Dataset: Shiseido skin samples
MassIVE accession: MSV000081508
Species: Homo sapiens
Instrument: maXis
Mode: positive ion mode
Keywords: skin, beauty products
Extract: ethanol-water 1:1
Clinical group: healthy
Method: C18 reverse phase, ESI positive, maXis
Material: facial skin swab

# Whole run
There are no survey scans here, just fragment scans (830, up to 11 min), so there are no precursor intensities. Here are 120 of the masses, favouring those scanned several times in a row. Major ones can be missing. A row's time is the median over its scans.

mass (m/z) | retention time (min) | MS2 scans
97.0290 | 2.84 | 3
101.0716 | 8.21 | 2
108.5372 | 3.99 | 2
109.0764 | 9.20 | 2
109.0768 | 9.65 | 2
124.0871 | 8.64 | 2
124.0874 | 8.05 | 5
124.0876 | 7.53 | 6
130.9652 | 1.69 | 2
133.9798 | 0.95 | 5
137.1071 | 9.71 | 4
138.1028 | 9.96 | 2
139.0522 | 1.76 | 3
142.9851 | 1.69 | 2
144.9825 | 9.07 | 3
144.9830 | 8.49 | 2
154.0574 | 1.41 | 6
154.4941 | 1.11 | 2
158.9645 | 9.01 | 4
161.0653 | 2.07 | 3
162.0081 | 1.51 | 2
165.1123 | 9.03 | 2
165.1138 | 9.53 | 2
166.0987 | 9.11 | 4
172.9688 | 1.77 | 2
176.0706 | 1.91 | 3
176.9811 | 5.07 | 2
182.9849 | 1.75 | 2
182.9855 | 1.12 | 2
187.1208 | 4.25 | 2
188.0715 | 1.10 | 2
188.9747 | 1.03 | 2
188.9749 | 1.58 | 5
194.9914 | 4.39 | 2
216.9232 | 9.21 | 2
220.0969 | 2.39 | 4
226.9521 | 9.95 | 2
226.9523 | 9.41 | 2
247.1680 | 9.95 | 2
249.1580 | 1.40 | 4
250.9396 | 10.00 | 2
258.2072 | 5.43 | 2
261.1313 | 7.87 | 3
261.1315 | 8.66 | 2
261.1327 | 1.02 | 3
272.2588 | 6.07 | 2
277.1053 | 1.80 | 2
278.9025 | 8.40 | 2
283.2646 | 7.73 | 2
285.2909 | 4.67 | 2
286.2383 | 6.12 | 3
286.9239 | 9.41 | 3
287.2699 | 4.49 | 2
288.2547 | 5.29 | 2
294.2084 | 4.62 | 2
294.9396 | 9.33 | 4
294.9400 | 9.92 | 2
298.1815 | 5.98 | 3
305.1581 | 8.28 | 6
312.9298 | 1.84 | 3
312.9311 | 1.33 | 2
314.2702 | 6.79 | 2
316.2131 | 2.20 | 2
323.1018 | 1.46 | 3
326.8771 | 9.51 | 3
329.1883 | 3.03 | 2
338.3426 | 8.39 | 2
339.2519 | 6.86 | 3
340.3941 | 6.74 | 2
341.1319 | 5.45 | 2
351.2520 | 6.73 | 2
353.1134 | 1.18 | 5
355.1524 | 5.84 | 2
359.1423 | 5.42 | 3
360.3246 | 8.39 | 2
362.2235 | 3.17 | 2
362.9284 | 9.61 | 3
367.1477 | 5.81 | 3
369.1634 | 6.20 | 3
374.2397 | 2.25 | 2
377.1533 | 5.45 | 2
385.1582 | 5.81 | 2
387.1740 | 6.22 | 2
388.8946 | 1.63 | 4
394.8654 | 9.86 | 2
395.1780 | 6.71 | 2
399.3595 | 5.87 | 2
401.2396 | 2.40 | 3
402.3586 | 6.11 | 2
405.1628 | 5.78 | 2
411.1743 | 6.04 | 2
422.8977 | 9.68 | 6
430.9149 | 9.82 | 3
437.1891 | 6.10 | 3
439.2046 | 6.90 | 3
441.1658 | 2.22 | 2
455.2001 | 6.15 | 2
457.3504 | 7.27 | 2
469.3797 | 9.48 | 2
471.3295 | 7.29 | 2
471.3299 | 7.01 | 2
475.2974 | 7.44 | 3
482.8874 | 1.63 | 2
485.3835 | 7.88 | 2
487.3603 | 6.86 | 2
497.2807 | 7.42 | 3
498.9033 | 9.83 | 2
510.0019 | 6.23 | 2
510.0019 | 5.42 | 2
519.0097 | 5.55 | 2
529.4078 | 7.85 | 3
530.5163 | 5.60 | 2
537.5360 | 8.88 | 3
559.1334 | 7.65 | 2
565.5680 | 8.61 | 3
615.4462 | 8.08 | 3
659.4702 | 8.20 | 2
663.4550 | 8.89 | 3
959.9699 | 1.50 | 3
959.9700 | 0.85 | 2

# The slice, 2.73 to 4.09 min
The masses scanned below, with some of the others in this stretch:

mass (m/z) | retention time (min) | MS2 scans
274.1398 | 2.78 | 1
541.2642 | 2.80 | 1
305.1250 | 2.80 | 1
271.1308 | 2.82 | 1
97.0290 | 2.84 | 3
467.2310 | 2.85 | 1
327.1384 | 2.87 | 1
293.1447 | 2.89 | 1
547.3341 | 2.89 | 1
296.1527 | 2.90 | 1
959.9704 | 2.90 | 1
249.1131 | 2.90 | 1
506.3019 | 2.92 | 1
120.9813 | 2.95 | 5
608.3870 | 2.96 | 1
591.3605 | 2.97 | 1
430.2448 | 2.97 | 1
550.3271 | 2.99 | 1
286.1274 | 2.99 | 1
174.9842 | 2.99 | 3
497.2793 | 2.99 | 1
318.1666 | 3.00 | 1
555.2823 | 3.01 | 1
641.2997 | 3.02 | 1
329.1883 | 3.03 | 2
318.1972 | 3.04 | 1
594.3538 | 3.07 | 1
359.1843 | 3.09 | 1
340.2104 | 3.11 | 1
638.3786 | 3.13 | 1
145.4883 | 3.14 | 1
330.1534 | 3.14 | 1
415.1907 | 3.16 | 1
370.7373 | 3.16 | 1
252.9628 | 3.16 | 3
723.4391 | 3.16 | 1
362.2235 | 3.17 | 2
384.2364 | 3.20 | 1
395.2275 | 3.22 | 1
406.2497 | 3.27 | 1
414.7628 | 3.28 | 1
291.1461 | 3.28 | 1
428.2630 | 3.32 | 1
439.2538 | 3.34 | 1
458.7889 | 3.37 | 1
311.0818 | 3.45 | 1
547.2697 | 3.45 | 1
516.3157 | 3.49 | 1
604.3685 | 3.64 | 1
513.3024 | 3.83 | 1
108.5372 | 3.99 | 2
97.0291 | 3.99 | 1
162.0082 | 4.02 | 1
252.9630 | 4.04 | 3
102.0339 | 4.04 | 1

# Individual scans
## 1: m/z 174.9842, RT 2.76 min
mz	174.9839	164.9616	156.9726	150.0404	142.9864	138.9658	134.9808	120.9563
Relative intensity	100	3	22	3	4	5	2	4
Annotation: Likely inorganic or metal-containing ion. This scan alone may not settle the call.

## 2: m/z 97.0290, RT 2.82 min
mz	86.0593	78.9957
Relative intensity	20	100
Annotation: Best ion formula, uncertain: C5H5O2+. This scan alone may not settle the call.

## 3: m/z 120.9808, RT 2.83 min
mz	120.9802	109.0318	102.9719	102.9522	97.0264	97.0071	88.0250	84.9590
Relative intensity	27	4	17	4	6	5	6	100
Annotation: Likely inorganic or metal-containing ion.

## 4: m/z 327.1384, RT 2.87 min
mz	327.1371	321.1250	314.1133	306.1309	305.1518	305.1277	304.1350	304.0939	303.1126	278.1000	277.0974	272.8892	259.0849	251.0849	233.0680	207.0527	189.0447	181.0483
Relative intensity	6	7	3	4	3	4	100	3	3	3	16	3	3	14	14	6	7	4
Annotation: Likely metal adduct ion.

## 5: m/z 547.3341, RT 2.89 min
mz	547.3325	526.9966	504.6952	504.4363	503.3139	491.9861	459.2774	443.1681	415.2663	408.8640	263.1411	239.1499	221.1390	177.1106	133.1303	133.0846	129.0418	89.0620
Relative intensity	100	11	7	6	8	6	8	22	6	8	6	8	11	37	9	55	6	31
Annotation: Tentatively dodecaethylene glycol, OCCOCCOCCOCCOCCOCCOCCOCCOCCOCCOCCOCCO (C24H50O13, [M+H]+). Likely class: Organooxygen compounds.
Fragment ions:
- 133.0846 C6H13O3+
- 177.1106 C8H17O4+
- 221.1390 C10H21O5+
- 239.1499 C10H23O6+
- 263.1411 C19H19O+
- 415.2663 C22H39O7+
- 459.2774 C20H43O11+
- 547.3325 C24H51O13+ precursor
Candidates for C24H50O13 [M+H]+, with the chance of each:
- dodecaethylene glycol, OCCOCCOCCOCCOCCOCCOCCOCCOCCOCCOCCOCCO: 0.60
- OCCOCCOCCOCCOCCOCCCCOCCOCCOCCOCCOCCOO: 0.12
- COC(COCCOCCOCCOCCOCCOCCOCCOCCOCCOCCO)OC: 0.04
- not listed: 0.24

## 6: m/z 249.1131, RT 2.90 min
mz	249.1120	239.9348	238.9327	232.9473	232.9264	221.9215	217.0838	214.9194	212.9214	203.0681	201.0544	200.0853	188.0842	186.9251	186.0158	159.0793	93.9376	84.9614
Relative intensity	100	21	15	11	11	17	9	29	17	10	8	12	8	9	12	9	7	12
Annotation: Best ion formula, uncertain: C14H17O4+. This scan alone may not settle the call. Much of the strong signal is not assigned to this ion.

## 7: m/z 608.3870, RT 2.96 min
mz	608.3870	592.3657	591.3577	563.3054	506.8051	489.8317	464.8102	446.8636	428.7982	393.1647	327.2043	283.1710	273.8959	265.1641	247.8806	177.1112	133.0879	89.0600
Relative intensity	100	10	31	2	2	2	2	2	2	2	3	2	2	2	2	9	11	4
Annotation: Best ion formula, uncertain: C26H58NO14+.
Fragment ions:
- 89.0600 C4H9O2+
- 177.1112 C8H17O4+
- 265.1641 C12H25O6+
- 283.1710 C19H23O2+
- 393.1647 C13H29O13+
- 591.3577 C26H55O14+
- 608.3870 C26H58NO14+ precursor

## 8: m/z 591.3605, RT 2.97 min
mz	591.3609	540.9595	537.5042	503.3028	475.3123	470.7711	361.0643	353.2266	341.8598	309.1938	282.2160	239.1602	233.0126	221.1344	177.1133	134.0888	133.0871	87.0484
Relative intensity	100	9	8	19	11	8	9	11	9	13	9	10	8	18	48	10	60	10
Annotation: [M+H]+ of C26H54O14, probably HO-PEG13-OH, OCCOCCOCCOCCOCCOCCOCCOCCOCCOCCOCCOCCOCCO. Likely class: Organooxygen compounds.
Fragment ions:
- 133.0871 C6H13O3+ from *CCOCCOCCO
- 177.1133 C8H17O4+ from *CCOCCOCCOCCO
- 221.1344 C17H17+
- 309.1938 C14H29O7+ from *CCOCCOCCOCCOCCOCCOCCO
- 503.3028 C22H47O12+ from *OCCOCCOCCOCCOCCOCCOCCOCCOCCOCCOCCO
- 591.3609 C26H55O14+ precursor
Candidates for C26H54O14 [M+H]+, with the chance of each:
- HO-PEG13-OH, OCCOCCOCCOCCOCCOCCOCCOCCOCCOCCOCCOCCOCCO: 0.83
- not listed: 0.17

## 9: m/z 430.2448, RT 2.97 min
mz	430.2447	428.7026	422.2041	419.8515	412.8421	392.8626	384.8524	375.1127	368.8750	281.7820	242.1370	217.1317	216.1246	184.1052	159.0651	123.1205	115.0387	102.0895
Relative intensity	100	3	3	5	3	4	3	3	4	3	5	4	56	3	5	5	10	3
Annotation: Tentatively COC(=O)CCC(=O)OCCN1C(C)(C)CC(OC(=O)CCC(=O)OC)CC1(C)C (C21H35NO8, [M+H]+). Likely class: Carboxylic acids and derivatives. This scan alone may not settle the call.
Fragment ions:
- 115.0387 C5H7O3+
- 159.0651 C7H11O4+
- 216.1246 C10H18NO4+
- 242.1370 C12H20NO4+
- 430.2447 C21H36NO8+ precursor
Candidates for C21H35NO8 [M+H]+, with the chance of each:
- COC(=O)CCC(=O)OCCN1C(C)(C)CC(OC(=O)CCC(=O)OC)CC1(C)C: 0.61
- not listed: 0.39

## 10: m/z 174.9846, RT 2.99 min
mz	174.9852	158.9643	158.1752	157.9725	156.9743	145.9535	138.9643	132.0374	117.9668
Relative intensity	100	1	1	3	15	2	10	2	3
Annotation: Likely inorganic or metal-containing ion.

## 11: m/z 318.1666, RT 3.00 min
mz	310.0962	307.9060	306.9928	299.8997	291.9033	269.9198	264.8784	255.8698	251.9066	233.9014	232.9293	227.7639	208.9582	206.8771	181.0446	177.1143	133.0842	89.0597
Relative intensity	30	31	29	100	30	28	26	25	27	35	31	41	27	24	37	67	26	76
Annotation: Best ion formula, uncertain: C16H25NNaO4+. Another ion of the same compound would help confirm this. Much of the strong signal is not assigned to this ion.

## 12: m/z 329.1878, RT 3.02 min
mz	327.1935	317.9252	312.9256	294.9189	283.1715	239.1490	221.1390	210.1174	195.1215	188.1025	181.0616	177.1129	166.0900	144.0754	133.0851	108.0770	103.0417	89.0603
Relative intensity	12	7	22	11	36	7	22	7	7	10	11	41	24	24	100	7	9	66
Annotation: Best ion formula, uncertain: C19H25N2O3+. This scan alone may not settle the call.
Fragment ions:
- 181.0616 C8H9N2O3+

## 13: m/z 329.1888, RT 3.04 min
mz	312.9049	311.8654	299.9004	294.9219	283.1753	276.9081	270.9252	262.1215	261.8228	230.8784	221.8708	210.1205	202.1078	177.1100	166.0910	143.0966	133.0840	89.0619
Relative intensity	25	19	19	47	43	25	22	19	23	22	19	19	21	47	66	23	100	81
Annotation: Best ion formula, uncertain: C19H25N2O3+. This scan alone may not settle the call. Much of the strong signal is not assigned to this ion.

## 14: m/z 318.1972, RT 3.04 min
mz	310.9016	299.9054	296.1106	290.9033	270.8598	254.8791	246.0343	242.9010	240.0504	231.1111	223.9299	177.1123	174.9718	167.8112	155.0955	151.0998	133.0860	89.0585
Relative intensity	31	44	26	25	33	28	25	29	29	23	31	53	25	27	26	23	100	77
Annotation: Unknown.

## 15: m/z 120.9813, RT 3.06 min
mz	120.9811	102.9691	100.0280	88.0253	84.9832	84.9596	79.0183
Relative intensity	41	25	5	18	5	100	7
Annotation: Likely inorganic or metal-containing ion. This scan alone may not settle the call.

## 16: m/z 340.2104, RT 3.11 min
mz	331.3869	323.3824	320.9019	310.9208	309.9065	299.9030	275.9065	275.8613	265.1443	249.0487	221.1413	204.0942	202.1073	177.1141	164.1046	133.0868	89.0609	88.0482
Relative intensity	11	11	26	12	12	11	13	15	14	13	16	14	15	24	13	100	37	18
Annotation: Candidate ion formulas, none certain: C18H30NO5+, score 0.10.

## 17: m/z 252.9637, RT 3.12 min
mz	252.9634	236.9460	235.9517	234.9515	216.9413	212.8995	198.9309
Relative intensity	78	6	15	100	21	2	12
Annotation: Likely inorganic or metal-containing ion.

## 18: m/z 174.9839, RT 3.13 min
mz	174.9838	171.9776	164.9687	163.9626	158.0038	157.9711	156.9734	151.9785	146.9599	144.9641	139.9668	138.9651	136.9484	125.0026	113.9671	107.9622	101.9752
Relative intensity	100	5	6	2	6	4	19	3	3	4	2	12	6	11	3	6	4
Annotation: Likely inorganic or metal-containing ion. This scan alone may not settle the call.

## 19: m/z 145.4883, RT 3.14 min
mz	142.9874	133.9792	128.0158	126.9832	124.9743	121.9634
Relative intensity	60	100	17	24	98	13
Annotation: Likely inorganic or metal-containing ion.

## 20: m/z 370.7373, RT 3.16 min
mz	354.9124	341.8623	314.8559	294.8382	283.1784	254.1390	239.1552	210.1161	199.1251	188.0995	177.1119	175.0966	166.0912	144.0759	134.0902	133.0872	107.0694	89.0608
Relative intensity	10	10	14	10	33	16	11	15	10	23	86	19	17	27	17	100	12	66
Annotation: Unknown.

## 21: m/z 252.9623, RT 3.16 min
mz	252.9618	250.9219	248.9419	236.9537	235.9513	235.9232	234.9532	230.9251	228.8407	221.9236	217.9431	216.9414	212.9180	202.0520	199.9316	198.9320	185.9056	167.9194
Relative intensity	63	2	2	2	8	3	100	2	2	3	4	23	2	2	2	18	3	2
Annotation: Likely inorganic or metal-containing ion.

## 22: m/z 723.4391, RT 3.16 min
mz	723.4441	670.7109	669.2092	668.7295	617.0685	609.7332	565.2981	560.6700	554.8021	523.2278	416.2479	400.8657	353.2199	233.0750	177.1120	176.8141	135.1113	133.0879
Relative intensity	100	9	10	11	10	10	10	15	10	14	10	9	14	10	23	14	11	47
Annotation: Tentatively HO-PEG16-OH, OCCOCCOCCOCCOCCOCCOCCOCCOCCOCCOCCOCCOCCOCCOCCOCCO (C32H66O17, [M+H]+).

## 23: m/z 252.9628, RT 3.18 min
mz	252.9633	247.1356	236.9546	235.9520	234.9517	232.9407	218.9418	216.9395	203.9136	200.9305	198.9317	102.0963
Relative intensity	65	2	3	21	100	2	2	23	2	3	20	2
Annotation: Likely inorganic or metal-containing ion.

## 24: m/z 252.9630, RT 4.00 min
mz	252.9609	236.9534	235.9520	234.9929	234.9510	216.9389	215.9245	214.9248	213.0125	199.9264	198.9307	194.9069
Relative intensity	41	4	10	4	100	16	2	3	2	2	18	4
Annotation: Likely inorganic or metal-containing ion.

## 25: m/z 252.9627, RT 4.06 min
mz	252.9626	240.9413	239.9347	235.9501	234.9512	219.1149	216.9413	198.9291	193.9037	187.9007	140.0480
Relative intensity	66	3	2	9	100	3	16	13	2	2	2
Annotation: Likely inorganic or metal-containing ion.

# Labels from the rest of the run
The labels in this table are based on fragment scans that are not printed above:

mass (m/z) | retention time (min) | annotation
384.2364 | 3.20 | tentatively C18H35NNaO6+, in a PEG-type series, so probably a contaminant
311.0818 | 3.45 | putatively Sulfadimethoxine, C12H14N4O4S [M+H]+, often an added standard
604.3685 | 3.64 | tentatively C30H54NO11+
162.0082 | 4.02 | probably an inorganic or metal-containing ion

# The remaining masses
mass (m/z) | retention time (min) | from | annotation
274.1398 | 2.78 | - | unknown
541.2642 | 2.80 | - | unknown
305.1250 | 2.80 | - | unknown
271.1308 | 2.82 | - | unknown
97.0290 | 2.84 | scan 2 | tentatively C5H5O2+
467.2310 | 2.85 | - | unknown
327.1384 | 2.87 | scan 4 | probably a metal adduct ion
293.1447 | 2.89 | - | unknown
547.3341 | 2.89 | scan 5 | tentatively dodecaethylene glycol, C24H50O13 [M+H]+, usually a lab contaminant
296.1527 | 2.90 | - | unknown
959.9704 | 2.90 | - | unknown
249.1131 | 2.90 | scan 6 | tentatively C14H17O4+ (the spectrum may be mixed)
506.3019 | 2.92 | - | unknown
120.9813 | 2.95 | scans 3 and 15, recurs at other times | probably an inorganic or metal-containing ion (perhaps background, or a peak's tail)
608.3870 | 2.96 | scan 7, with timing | probably [M+NH4]+ of the molecule that gives 591.3605 (likely HO-PEG13-OH), usually a lab contaminant
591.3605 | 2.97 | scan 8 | likely HO-PEG13-OH, C26H54O14 [M+H]+, usually a lab contaminant
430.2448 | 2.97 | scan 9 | tentatively COC(=O)CCC(=O)OCCN1C(C)(C)CC(OC(=O)CCC(=O)OC)CC1(C)C, C21H35NO8 [M+H]+, usually a lab contaminant
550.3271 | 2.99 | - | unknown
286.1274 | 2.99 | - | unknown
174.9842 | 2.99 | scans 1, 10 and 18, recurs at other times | probably an inorganic or metal-containing ion (perhaps background, or a peak's tail)
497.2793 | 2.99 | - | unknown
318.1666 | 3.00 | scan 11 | tentatively C16H25NNaO4+ (the spectrum may be mixed)
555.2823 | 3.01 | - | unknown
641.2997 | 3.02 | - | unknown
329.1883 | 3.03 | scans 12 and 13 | tentatively C19H25N2O3+
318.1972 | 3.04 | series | probably an ethoxylated polymer, in a series 44.026 Da apart in neutral mass
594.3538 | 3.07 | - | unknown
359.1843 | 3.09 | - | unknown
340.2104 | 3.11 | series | probably an ethoxylated polymer, in a series 44.026 Da apart in neutral mass
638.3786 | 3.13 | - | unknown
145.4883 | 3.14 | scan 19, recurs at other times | probably an inorganic or metal-containing ion (perhaps background, or a peak's tail)
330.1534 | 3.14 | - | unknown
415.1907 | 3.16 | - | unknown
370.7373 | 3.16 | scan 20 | unknown
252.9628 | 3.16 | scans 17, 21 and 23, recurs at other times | probably an inorganic or metal-containing ion (perhaps background, or a peak's tail)
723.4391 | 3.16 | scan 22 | tentatively HO-PEG16-OH, C32H66O17 [M+H]+, usually a lab contaminant
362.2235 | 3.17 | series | probably an ethoxylated polymer, in a series 44.026 Da apart in neutral mass
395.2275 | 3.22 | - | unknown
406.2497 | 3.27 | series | probably an ethoxylated polymer, in a series 44.026 Da apart in neutral mass
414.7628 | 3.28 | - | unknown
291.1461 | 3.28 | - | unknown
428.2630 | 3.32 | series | probably an ethoxylated polymer, in a series 44.026 Da apart in neutral mass
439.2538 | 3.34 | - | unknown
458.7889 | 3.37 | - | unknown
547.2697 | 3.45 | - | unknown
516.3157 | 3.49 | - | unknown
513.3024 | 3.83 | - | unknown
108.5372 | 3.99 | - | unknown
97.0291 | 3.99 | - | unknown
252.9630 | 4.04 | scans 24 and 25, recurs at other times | probably an inorganic or metal-containing ion (perhaps background, or a peak's tail)
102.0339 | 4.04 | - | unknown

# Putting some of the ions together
- At 2.97 min, 2 masses probably come from one molecule, likely HO-PEG13-OH (C26H54O14), usually a lab contaminant: 591.3605 [M+H]+ and 608.3870 [M+NH4]+.